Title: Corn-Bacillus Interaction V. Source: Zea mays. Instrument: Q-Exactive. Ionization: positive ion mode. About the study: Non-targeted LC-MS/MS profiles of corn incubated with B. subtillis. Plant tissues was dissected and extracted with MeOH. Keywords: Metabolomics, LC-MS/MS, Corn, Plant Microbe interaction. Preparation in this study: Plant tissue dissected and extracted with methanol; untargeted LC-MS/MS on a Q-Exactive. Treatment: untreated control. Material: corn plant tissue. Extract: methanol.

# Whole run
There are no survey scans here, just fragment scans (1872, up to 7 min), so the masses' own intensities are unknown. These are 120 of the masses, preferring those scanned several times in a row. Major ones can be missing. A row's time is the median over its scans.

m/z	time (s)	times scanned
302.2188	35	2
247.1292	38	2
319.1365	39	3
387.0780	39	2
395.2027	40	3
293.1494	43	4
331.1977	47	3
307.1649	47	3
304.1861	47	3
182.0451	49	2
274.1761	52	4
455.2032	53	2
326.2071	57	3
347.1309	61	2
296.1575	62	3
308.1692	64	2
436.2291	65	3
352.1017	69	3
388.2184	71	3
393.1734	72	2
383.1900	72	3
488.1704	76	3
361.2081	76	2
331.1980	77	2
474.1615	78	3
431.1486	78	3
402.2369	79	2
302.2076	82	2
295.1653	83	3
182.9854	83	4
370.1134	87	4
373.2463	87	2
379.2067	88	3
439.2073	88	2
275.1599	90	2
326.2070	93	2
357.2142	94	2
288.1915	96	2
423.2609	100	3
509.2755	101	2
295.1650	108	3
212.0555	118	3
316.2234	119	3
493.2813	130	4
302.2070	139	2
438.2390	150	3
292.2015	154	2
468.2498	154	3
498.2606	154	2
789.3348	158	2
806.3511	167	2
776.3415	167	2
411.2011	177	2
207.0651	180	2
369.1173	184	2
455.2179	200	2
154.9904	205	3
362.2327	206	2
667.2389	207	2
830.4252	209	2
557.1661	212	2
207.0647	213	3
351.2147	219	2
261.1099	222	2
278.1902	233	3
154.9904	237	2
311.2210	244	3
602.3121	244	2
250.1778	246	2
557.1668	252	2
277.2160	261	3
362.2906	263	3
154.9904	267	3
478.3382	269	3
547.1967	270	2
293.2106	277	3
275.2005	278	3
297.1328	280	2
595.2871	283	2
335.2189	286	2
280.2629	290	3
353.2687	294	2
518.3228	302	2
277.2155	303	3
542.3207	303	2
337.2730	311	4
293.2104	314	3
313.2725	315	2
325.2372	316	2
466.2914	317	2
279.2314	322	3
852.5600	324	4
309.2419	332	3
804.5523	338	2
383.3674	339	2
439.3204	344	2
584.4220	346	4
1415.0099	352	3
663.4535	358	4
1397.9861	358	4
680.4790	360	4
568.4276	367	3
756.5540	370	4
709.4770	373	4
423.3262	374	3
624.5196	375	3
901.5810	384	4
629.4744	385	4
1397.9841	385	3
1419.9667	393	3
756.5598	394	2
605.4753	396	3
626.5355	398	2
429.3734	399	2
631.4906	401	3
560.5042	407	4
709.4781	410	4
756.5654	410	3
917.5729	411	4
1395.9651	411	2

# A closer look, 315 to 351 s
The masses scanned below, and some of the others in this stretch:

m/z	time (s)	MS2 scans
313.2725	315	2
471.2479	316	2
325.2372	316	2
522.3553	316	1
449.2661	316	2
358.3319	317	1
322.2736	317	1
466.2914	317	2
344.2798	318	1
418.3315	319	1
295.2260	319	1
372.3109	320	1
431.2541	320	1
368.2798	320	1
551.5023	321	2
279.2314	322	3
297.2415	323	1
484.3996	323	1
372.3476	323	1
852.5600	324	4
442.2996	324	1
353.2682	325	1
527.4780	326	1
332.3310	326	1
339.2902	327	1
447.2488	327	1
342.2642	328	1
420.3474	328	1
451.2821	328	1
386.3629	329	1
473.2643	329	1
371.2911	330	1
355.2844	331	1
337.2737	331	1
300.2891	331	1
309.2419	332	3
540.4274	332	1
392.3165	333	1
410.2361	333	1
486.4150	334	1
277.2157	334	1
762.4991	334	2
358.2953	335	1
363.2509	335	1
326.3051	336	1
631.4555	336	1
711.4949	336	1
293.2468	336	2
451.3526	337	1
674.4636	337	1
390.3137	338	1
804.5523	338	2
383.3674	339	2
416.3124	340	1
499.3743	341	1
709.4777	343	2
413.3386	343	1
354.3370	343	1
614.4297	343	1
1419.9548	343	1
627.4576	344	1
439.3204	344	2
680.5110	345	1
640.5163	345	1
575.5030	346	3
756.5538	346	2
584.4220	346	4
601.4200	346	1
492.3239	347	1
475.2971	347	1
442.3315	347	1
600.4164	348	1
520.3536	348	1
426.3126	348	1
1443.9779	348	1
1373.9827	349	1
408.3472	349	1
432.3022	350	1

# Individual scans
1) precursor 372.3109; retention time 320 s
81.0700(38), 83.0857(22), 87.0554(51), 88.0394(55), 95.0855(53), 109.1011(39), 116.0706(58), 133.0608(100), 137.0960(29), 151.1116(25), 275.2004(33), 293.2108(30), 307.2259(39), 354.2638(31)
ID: Best ion formula, uncertain: C21H42NO4+.
Peak formulas, by exact mass: 151.1116 = C10H15O+; 137.0960 = C9H13O+; 116.0706 = C5H10NO2+; 109.1011 = C8H13+; 95.0855 = C7H11+; 88.0394 = C3H6NO2+; 83.0857 = C6H11+; 81.0700 = C6H9+

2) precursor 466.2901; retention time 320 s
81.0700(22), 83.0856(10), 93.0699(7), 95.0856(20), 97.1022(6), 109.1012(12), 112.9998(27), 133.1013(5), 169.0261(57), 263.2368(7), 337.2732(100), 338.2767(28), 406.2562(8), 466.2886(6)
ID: [M+NH4]+ of C22H41O7P; a weak lead is CCCCCC=CCC=CCCCCCCCC(=O)OCC(O)COP(=O)(O)OC or something close to it.
Peak formulas, by exact mass: 466.2886 = C22H45NO7P+ (precursor); 337.2732 = C21H37O3+; 263.2368 = C18H31O+; 169.0261 = C4H10O5P+; 133.1013 = C10H13+; 112.9998 = CH6O4P+; 109.1012 = C8H13+; 97.1022 = C7H13+; 95.0856 = C7H11+; 93.0699 = C7H9+; 83.0856 = C6H11+; 81.0700 = C6H9+

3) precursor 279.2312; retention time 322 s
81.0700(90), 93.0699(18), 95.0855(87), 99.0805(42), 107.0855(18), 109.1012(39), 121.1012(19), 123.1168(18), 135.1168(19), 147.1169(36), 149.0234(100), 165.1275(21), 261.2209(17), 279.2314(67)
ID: Ion formula C18H31O2+; adduct and structure open. Possibly formed in the source.
Peak formulas, by exact mass: 279.2314 = C18H31O2+ (precursor); 261.2209 = C18H29O+ loss of H2O; 165.1275 = C11H17O+; 147.1169 = C11H15+; 135.1168 = C10H15+; 123.1168 = C9H15+; 121.1012 = C9H13+; 109.1012 = C8H13+; 107.0855 = C8H11+; 99.0805 = C6H11O+; 95.0855 = C7H11+; 93.0699 = C7H9+; 81.0700 = C6H9+

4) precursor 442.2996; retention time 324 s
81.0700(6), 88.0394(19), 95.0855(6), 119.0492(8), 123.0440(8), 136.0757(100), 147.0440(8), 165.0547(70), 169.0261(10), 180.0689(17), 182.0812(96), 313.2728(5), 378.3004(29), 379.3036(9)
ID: By mass alone: 95.0855 C7H11+, 88.0394 C3H6NO2+, 81.0700 C6H9+. Ranked ion formulas (unconfirmed): C24H44NO4S+ 0.28.

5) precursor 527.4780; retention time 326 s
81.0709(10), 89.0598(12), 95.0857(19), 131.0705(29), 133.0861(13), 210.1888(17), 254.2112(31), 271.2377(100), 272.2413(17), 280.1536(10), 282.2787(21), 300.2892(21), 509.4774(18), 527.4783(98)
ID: By mass alone: 95.0857 C7H11+, 89.0598 C4H9O2+, 81.0709 C6H9+.

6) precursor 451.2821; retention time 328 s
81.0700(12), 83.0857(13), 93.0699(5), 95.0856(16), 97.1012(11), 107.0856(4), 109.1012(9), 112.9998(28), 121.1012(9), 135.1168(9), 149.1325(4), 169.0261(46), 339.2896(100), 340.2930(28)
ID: [M+H]+ of C22H43O7P; a weak lead is CCCCCCCCC=CCCCCCCCC(=O)OCC(O)COP(=O)(O)OC or something close to it. Likely class: Glycerophospholipids.
Peak formulas, by exact mass: 339.2896 = C21H39O3+; 169.0261 = C4H10O5P+; 149.1325 = C11H17+; 135.1168 = C10H15+; 121.1012 = C9H13+; 112.9998 = CH6O4P+; 109.1012 = C8H13+; 107.0856 = C8H11+; 97.1012 = C7H13+; 95.0856 = C7H11+; 93.0699 = C7H9+; 83.0857 = C6H11+; 81.0700 = C6H9+

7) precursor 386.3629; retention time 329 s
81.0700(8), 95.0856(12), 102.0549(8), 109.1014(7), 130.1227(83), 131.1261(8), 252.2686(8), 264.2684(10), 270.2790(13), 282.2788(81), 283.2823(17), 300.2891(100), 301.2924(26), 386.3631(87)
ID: Ion C23H48NO3+, likely [M+H]+ of C23H47NO3; structure open.
Peak formulas, by exact mass: 386.3631 = C23H48NO3+ (precursor); 300.2891 = C18H38NO2+ loss of C5H10O; 282.2788 = C18H36NO+; 270.2790 = C17H36NO+; 252.2686 = C17H34N+; 130.1227 = C7H16NO+; 109.1014 = C8H13+; 102.0549 = C4H8NO2+; 95.0856 = C7H11+; 81.0700 = C6H9+

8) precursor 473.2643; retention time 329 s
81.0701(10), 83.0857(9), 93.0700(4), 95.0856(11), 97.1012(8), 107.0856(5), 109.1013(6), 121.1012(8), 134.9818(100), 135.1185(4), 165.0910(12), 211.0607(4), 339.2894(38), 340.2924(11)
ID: Elutes with scan 6, and together they fit one molecule, C22H43O7P, as [M+H]+ there and [M+Na]+ here. From this scan alone: By mass alone: 121.1012 C9H13+, 109.1013 C8H13+, 97.1012 C7H13+, 95.0856 C7H11+, 83.0857 C6H11+, 81.0701 C6H9+.

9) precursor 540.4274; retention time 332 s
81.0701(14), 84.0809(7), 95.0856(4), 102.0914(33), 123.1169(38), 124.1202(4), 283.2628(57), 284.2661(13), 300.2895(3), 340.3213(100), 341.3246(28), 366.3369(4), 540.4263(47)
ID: Ion C31H58NO6+, likely [M+H]+ of C31H57NO6; structure open.
Peak formulas, by exact mass: 540.4263 = C31H58NO6+ (precursor); 366.3369 = C23H44NO2+; 340.3213 = C21H42NO2+; 283.2628 = C18H35O2+; 123.1169 = C9H15+; 102.0914 = C5H12NO+; 95.0856 = C7H11+; 84.0809 = C5H10N+; 81.0701 = C6H9+
Structure candidates for C31H57NO6 [M+H]+, most likely first: 0.23 CCCCCCCCCCCCCCCC(=O)OCCN1C(C)(C)CC(OC(=O)CCC(=O)O)CC1(C)C (in silico); 0.77 other

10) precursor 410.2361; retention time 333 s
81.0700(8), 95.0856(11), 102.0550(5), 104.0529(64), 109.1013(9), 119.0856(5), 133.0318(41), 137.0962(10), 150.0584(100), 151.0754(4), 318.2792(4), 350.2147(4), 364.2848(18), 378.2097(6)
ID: Ion C22H36NO4S+, likely [M+H]+ of C22H35NO4S; structure open.
Peak formulas, by exact mass: 378.2097 = C21H32NO3S+ loss of CH4O; 350.2147 = C20H32NO2S+ loss of C2H4O2; 318.2792 = C21H36NO+ loss of CO3S; 151.0754 = C9H11O2+; 150.0584 = C5H12NO2S+; 137.0962 = C9H13O+; 133.0318 = C5H9O2S+; 119.0856 = C9H11+; 109.1013 = C8H13+; 104.0529 = C4H10NS+; 102.0550 = C4H8NO2+; 95.0856 = C7H11+; 81.0700 = C6H9+

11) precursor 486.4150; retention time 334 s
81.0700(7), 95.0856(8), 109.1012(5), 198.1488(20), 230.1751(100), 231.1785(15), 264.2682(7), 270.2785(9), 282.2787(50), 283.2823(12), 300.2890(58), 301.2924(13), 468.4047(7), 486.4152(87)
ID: A weak lead: Cer 28:1;O4, C28H55NO5, [M+H]+.
Peak formulas, by exact mass: 486.4152 = C28H56NO5+ (precursor); 468.4047 = C28H54NO4+ loss of H2O; 300.2890 = C18H38NO2+; 282.2787 = C18H36NO+; 270.2785 = C17H36NO+; 264.2682 = C18H34N+; 230.1751 = C12H24NO3+; 198.1488 = C11H20NO2+; 109.1012 = C8H13+; 95.0856 = C7H11+; 81.0700 = C6H9+

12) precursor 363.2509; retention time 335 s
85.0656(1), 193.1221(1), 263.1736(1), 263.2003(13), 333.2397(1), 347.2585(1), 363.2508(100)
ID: Ion C20H36NaO4+, likely [M+Na]+ of C20H36O4; structure open. This ion alone may not settle the call.
Peak formulas, by exact mass: 363.2508 = C20H36NaO4+ (precursor); 333.2397 = C19H34NaO3+ loss of CH2O; 263.2003 = C17H27O2+; 193.1221 = C12H17O2+; 85.0656 = C5H9O+

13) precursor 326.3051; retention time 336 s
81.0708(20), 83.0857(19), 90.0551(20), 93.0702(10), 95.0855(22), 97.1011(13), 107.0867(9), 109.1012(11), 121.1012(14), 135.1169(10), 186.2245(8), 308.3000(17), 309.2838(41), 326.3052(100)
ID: Ion formula C20H40NO2+; adduct and structure open.
Peak formulas, by exact mass: 326.3052 = C20H40NO2+ (precursor); 135.1169 = C10H15+; 121.1012 = C9H13+; 109.1012 = C8H13+; 97.1011 = C7H13+; 95.0855 = C7H11+; 93.0702 = C7H9+; 90.0551 = C3H8NO2+; 83.0857 = C6H11+; 81.0708 = C6H9+

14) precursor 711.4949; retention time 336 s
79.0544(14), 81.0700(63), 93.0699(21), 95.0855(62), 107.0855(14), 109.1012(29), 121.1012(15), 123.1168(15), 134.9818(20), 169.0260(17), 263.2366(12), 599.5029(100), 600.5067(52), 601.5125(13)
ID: [M+H]+ of C40H71O8P; a weak lead is CCCCCC=CCC=CCCCCCCCC(=O)OCC(COP(=O)(O)OC)OC(=O)CCCCCCCC=CCC=CCCCCC or something close to it. Likely class: Glycerophospholipids.
Peak formulas, by exact mass: 599.5029 = C39H67O4+; 263.2366 = C18H31O+; 169.0260 = C4H10O5P+; 123.1168 = C9H15+; 121.1012 = C9H13+; 109.1012 = C8H13+; 107.0855 = C8H11+; 95.0855 = C7H11+; 93.0699 = C7H9+; 81.0700 = C6H9+; 79.0544 = C6H7+

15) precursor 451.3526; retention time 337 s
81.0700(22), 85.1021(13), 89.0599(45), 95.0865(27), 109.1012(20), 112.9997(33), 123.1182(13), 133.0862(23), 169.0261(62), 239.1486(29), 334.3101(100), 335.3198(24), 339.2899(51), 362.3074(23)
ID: Best ion formula, uncertain: C26H47N2O4+.
Peak formulas, by exact mass: 362.3074 = C23H40NO2+ loss of C3H7NO2; 339.2899 = C21H39O3+; 334.3101 = C22H40NO+; 109.1012 = C8H13+; 95.0865 = C7H11+; 85.1021 = C6H13+; 81.0700 = C6H9+

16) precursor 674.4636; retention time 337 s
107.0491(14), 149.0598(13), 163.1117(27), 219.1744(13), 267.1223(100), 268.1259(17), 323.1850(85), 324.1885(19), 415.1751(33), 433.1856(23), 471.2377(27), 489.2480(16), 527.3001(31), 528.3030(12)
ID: Likely CC(C)(C)c1cc(CCC(=O)OCC(CO)(CO)COC(=O)CCc2cc(C(C)(C)C)c(O)c(C(C)(C)C)c2)cc(C(C)(C)C)c1O (C39H60O8, [M+NH4]+). Likely class: Benzene and substituted derivatives.
Peak formulas, by exact mass: 489.2480 = C27H37O8+; 433.1856 = C23H29O8+; 323.1850 = C18H27O5+; 267.1223 = C14H19O5+; 219.1744 = C15H23O+ (*Cc1cc(C(C)(C)C)c(O)c(C(C)(C)C)c1); 163.1117 = C11H15O+; 149.0598 = C9H9O2+; 107.0491 = C7H7O+ hydroxybenzyl
Structure candidates for C39H60O8 [M+NH4]+, most likely first: 0.75 CC(C)(C)c1cc(CCC(=O)OCC(CO)(CO)COC(=O)CCc2cc(C(C)(C)C)c(O)c(C(C)(C)C)c2)cc(C(C)(C)C)c1O; 0.25 other

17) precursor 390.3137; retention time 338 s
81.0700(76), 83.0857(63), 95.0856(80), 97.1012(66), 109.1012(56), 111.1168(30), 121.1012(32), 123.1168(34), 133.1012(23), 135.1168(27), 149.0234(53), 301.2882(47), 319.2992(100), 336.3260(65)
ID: By mass alone: 135.1168 C10H15+, 133.1012 C10H13+, 123.1168 C9H15+, 121.1012 C9H13+, 111.1168 C8H15+, 109.1012 C8H13+, 97.1012 C7H13+, 95.0856 C7H11+, 83.0857 C6H11+, 81.0700 C6H9+.

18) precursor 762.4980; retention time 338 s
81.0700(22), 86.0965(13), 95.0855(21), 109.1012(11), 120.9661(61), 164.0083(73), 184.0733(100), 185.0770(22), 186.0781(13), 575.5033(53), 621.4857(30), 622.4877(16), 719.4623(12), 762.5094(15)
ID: By mass alone: 109.1012 C8H13+, 95.0855 C7H11+, 86.0965 C5H12N+, 81.0700 C6H9+.

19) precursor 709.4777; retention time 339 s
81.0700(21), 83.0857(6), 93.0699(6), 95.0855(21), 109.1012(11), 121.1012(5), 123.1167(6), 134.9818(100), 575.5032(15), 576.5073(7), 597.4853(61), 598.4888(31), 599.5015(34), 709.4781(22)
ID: Ion C38H71NaO8P+, likely [M+Na]+ of C38H71O8P; structure open. Likely class: Glycerophospholipids.
Peak formulas, by exact mass: 709.4781 = C38H71NaO8P+ (precursor); 599.5015 = C37H68NaO4+; 134.9818 = CH5NaO4P+; 123.1167 = C9H15+; 121.1012 = C9H13+; 109.1012 = C8H13+; 95.0855 = C7H11+; 93.0699 = C7H9+; 83.0857 = C6H11+; 81.0700 = C6H9+

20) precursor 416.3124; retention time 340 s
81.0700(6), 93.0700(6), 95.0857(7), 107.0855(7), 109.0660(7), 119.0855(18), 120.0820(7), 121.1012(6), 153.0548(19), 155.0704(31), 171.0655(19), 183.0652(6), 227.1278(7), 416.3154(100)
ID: By mass alone: 121.1012 C9H13+, 119.0855 C9H11+, 107.0855 C8H11+, 95.0857 C7H11+, 93.0700 C7H9+, 81.0700 C6H9+.

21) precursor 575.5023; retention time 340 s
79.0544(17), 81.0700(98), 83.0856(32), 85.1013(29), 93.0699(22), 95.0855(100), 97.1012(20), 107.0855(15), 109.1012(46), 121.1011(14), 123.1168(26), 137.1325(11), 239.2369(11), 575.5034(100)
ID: Ranked ion formulas (unconfirmed): C37H67O4+ 0.69. If C37H67O4+: peaks explained: 239.2369 C16H31O+, 137.1325 C10H17+, 123.1168 C9H15+, 121.1011 C9H13+, 109.1012 C8H13+, 107.0855 C8H11+, 97.1012 C7H13+, 95.0855 C7H11+, 93.0699 C7H9+, 85.1013 C6H13+, 83.0856 C6H11+, 81.0700 C6H9+, 79.0544 C6H7+.

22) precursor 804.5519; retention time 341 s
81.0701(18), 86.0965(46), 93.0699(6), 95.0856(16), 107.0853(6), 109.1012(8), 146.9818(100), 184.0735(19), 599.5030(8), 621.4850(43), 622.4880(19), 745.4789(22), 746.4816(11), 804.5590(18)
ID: A weak lead: PC 36:4, C44H80NO8P, [M+Na]+.
Peak formulas, by exact mass: 804.5590 = C44H80NNaO8P+ (precursor); 746.4816 = C41H72NaO8P+•; 745.4789 = C41H71NaO8P+ loss of C3H9N; 146.9818 = C2H5NaO4P+; 109.1012 = C8H13+; 107.0853 = C8H11+; 95.0856 = C7H11+; 93.0699 = C7H9+; 86.0965 = C5H12N+; 81.0701 = C6H9+

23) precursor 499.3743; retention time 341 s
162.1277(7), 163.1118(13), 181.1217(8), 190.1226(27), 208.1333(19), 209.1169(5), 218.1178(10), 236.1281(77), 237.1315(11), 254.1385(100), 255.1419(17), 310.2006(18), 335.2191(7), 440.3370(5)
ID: Best ion formula, uncertain: C27H51N2O6+.
Peak formulas, by exact mass: 440.3370 = C25H46NO5+ loss of C2H5NO; 335.2191 = C15H31N2O6+; 310.2006 = C17H28NO4+; 254.1385 = C13H20NO4+; 236.1281 = C13H18NO3+; 218.1178 = C13H16NO2+; 209.1169 = C12H17O3+; 208.1333 = C12H18NO2+; 190.1226 = C12H16NO+; 181.1217 = C11H17O2+; 163.1118 = C11H15O+; 162.1277 = C11H16N+

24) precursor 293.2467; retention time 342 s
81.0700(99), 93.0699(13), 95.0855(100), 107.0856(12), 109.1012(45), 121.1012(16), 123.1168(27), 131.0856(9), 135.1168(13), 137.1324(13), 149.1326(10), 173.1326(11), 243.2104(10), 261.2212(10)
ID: A weak lead: FA 18:3 methyl ester, C19H32O2, [M+H]+.
Peak formulas, by exact mass: 261.2212 = C18H29O+ loss of CH4O; 243.2104 = C18H27+; 149.1326 = C11H17+; 137.1324 = C10H17+; 135.1168 = C10H15+; 131.0856 = C10H11+; 123.1168 = C9H15+; 121.1012 = C9H13+; 109.1012 = C8H13+; 107.0856 = C8H11+; 95.0855 = C7H11+; 93.0699 = C7H9+; 81.0700 = C6H9+

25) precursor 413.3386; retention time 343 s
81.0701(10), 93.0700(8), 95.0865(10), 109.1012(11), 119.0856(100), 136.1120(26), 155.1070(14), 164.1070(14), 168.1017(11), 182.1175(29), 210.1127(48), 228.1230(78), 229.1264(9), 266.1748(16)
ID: Best ion formula, uncertain: C23H45N2O4+.
Peak formulas, by exact mass: 228.1230 = C11H18NO4+; 210.1127 = C11H16NO3+; 182.1175 = C10H16NO2+; 168.1017 = C9H14NO2+; 164.1070 = C10H14NO+; 155.1070 = C9H15O2+; 136.1120 = C9H14N+; 119.0856 = C9H11+; 109.1012 = C8H13+; 95.0865 = C7H11+; 93.0700 = C7H9+; 81.0701 = C6H9+

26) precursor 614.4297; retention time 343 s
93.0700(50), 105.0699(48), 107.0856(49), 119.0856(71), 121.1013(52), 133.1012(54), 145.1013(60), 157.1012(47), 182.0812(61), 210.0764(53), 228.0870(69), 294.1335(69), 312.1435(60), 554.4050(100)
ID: By mass alone: 157.1012 C12H13+, 145.1013 C11H13+, 133.1012 C10H13+, 121.1013 C9H13+, 119.0856 C9H11+, 107.0856 C8H11+, 105.0699 C8H9+, 93.0700 C7H9+. Ranked ion formulas (unconfirmed): C33H60NO9+ 0.11.

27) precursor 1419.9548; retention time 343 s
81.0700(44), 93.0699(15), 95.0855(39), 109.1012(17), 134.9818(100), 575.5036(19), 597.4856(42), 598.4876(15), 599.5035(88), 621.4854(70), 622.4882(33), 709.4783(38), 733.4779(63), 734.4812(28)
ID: By mass alone: 109.1012 C8H13+, 95.0855 C7H11+, 93.0699 C7H9+, 81.0700 C6H9+.

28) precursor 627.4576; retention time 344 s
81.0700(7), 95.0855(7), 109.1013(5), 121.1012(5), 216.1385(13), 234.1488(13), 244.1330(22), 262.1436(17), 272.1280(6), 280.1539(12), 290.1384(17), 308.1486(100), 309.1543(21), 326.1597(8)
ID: Best ion formula, uncertain: C34H63N2O8+. This scan alone may not settle the call.
Peak formulas, by exact mass: 326.1597 = C16H24NO6+; 308.1486 = C16H22NO5+; 290.1384 = C16H20NO4+; 280.1539 = C15H22NO4+; 272.1280 = C16H18NO3+; 262.1436 = C15H20NO3+; 244.1330 = C15H18NO2+; 234.1488 = C14H20NO2+; 216.1385 = C14H18NO+; 121.1012 = C9H13+; 109.1013 = C8H13+; 95.0855 = C7H11+; 81.0700 = C6H9+

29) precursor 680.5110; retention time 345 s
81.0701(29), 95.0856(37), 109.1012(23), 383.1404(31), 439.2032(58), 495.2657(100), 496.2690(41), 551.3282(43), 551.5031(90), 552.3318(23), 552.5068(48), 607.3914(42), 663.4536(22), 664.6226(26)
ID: By mass alone: 109.1012 C8H13+, 95.0856 C7H11+, 81.0701 C6H9+.

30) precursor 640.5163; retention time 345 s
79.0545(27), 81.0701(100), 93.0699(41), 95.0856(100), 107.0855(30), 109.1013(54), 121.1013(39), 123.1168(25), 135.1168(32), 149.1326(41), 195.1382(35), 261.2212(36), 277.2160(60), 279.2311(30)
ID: Best ion formula, uncertain: C37H70NO7+. This ion alone may not settle the call.
Peak formulas, by exact mass: 279.2311 = C18H31O2+; 277.2160 = C18H29O2+; 261.2212 = C18H29O+; 195.1382 = C12H19O2+; 149.1326 = C11H17+; 135.1168 = C10H15+; 123.1168 = C9H15+; 121.1013 = C9H13+; 109.1013 = C8H13+; 107.0855 = C8H11+; 95.0856 = C7H11+; 93.0699 = C7H9+; 81.0701 = C6H9+; 79.0545 = C6H7+

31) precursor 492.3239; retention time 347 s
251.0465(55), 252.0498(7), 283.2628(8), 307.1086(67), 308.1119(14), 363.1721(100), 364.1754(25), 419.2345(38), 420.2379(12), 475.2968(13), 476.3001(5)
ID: Tentatively bis(2,4-ditert-butylphenyl) hydrogen phosphate, CC(C)(C)c1ccc(OP(=O)(O)Oc2ccc(C(C)(C)C)cc2C(C)(C)C)c(C(C)(C)C)c1 (C28H43O4P, [M+NH4]+).
Peak formulas, by exact mass: 475.2968 = C28H44O4P+ loss of NH3; 419.2345 = C24H36O4P+ loss of C4H11N; 363.1721 = C20H28O4P+; 307.1086 = C16H20O4P+; 251.0465 = C12H12O4P+
Structure candidates for C28H43O4P [M+NH4]+, most likely first: 0.64 bis(2,4-ditert-butylphenyl) hydrogen phosphate, CC(C)(C)c1ccc(OP(=O)(O)Oc2ccc(C(C)(C)C)cc2C(C)(C)C)c(C(C)(C)C)c1; 0.04 bis(2,6-ditert-butylphenyl) hydrogen phosphate, CC(C)(C)c1cccc(C(C)(C)C)c1OP(=O)(O)Oc1c(C(C)(C)C)cccc1C(C)(C)C; 0.03 bis(3,5-ditert-butylphenyl) hydrogen phosphate, CC(C)(C)c1cc(OP(=O)(O)Oc2cc(C(C)(C)C)cc(C(C)(C)C)c2)cc(C(C)(C)C)c1; 0.29 other

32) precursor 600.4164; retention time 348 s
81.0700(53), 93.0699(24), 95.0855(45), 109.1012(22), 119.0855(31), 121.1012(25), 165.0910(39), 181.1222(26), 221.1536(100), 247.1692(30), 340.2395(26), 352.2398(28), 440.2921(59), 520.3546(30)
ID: By mass alone: 121.1012 C9H13+, 119.0855 C9H11+, 109.1012 C8H13+, 95.0855 C7H11+, 93.0699 C7H9+, 81.0700 C6H9+.

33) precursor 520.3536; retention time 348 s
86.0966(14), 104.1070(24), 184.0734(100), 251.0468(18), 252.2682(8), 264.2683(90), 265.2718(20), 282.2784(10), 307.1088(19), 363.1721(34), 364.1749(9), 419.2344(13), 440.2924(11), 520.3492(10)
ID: By mass alone: 104.1070 C5H14NO+, 86.0966 C5H12N+. Often a marker: 104.1070 (choline); isomers are possible.

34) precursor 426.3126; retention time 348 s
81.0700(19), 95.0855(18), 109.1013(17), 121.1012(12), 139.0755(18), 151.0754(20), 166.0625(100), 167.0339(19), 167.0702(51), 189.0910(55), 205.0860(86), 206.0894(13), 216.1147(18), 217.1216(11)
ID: By mass alone: 121.1012 C9H13+, 109.1013 C8H13+, 95.0855 C7H11+, 81.0700 C6H9+. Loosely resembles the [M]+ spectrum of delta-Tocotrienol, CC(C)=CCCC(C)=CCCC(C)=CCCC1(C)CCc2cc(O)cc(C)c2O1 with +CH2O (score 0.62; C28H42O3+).

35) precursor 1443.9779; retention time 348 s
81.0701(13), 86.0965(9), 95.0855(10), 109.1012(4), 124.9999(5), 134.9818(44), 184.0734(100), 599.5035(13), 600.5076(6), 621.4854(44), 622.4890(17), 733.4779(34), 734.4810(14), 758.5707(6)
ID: By mass alone: 95.0855 C7H11+, 86.0965 C5H12N+, 81.0701 C6H9+.

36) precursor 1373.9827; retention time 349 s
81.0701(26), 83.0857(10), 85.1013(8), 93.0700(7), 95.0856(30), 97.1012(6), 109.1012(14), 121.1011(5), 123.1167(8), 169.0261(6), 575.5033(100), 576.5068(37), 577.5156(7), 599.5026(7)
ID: Best ion formula, uncertain: C76H143O16P2+. Much of the strong signal is not assigned to this ion.

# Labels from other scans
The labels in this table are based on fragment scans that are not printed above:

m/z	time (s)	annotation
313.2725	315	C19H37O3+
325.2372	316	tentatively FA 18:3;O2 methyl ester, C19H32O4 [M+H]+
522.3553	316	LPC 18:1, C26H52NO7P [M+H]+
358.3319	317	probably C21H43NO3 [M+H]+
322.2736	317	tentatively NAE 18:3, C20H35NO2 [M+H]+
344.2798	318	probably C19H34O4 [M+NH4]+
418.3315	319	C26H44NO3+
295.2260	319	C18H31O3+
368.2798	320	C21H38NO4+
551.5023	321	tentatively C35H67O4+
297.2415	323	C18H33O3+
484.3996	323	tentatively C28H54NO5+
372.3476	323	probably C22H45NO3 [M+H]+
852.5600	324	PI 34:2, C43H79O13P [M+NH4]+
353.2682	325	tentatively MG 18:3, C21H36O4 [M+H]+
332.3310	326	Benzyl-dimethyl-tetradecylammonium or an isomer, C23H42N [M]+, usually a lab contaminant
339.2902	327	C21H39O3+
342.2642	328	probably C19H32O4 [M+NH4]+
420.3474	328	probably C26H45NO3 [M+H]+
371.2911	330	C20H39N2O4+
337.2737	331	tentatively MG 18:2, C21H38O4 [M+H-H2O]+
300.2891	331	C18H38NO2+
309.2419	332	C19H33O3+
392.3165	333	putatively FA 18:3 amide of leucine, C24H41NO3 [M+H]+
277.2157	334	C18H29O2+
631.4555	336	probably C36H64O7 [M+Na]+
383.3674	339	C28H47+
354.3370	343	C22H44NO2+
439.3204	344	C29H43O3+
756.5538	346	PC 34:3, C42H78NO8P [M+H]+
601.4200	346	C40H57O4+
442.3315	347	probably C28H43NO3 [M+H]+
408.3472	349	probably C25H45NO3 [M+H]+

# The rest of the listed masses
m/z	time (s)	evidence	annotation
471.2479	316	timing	probably [M+Na]+ of the molecule that gives 466.2914 (tentatively CCCCCC=CCC=CCCCCCCCC(=O)OCC(O)COP(=O)(O)OC or an isomer)
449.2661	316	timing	probably [M+H]+ of the molecule that gives 466.2914 (tentatively CCCCCC=CCC=CCCCCCCCC(=O)OCC(O)COP(=O)(O)OC or an isomer)
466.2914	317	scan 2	tentatively CCCCCC=CCC=CCCCCCCCC(=O)OCC(O)COP(=O)(O)OC or an isomer, C22H41O7P [M+NH4]+
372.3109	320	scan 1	tentatively C21H42NO4+
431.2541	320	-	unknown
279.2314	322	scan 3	C18H31O2+
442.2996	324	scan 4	unknown
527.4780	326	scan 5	unknown
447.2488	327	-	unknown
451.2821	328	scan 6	tentatively CCCCCCCCC=CCCCCCCCC(=O)OCC(O)COP(=O)(O)OC or an isomer, C22H43O7P [M+H]+
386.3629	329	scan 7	probably C23H47NO3 [M+H]+
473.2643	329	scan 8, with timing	probably [M+Na]+ of the molecule that gives 451.2821 (tentatively CCCCCCCCC=CCCCCCCCC(=O)OCC(O)COP(=O)(O)OC or an isomer)
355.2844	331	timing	probably [M+H]+ of the molecule that gives 337.2737 (tentatively MG 18:2)
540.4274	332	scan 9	probably C31H57NO6 [M+H]+
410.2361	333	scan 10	probably C22H35NO4S [M+H]+
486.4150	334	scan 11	tentatively Cer 28:1;O4, C28H55NO5 [M+H]+
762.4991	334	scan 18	unknown
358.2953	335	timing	probably [M+NH4]+ of the molecule that gives 363.2509 (C20H36O4)
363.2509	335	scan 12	probably C20H36O4 [M+Na]+
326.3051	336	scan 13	C20H40NO2+
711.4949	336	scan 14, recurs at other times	tentatively CCCCCC=CCC=CCCCCCCCC(=O)OCC(COP(=O)(O)OC)OC(=O)CCCCCCCC=CCC=CCCCCC or an isomer, C40H71O8P [M+H]+ (perhaps background, or a peak's tail)
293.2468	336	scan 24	tentatively FA 18:3 methyl ester, C19H32O2 [M+H]+
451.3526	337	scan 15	tentatively C26H47N2O4+
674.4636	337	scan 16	likely CC(C)(C)c1cc(CCC(=O)OCC(CO)(CO)COC(=O)CCc2cc(C(C)(C)C)c(O)c(C(C)(C)C)c2)cc(C(C)(C)C)c1O, C39H60O8 [M+NH4]+, usually a lab contaminant
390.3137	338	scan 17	unknown
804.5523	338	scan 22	tentatively PC 36:4, C44H80NO8P [M+Na]+
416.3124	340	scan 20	unknown
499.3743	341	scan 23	tentatively C27H51N2O6+
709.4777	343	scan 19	probably C38H71O8P [M+Na]+
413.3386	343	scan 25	tentatively C23H45N2O4+
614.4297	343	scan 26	unknown
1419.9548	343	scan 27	unknown
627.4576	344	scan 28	tentatively C34H63N2O8+
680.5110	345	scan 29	unknown
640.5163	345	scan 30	tentatively C37H70NO7+
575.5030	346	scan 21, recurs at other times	unknown (perhaps background, or a peak's tail)
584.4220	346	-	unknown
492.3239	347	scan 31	tentatively bis(2,4-ditert-butylphenyl) hydrogen phosphate, C28H43O4P [M+NH4]+, usually a lab contaminant
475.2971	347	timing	probably [M+H]+ of the molecule that gives 492.3239 (C28H43O4P), usually a lab contaminant
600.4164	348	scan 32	unknown
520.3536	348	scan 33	unknown
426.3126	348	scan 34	unknown
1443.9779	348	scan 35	unknown
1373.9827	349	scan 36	tentatively C76H143O16P2+ (the spectrum may be mixed)
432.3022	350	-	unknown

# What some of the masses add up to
- At 317 s, 3 masses probably come from one molecule, tentatively CCCCCC=CCC=CCCCCCCCC(=O)OCC(O)COP(=O)(O)OC or an isomer (C22H41O7P): 466.2914 [M+NH4]+, 449.2661 [M+H]+ and 471.2479 [M+Na]+.
- At 328 s, 2 masses probably come from one molecule, tentatively CCCCCCCCC=CCCCCCCCC(=O)OCC(O)COP(=O)(O)OC or an isomer (C22H43O7P): 451.2821 [M+H]+ and 473.2643 [M+Na]+.
- At 331 s, 2 masses probably come from one molecule, tentatively MG 18:2 (C21H38O4): 337.2737 [M+H-H2O]+ and 355.2844 [M+H]+.
- At 335 s, 2 masses probably come from one molecule, C20H36O4: 363.2509 [M+Na]+ and 358.2953 [M+NH4]+.
- At 347 s, 2 masses probably come from one molecule, tentatively bis(2,4-ditert-butylphenyl) hydrogen phosphate (C28H43O4P), usually a lab contaminant: 492.3239 [M+NH4]+ and 475.2971 [M+H]+.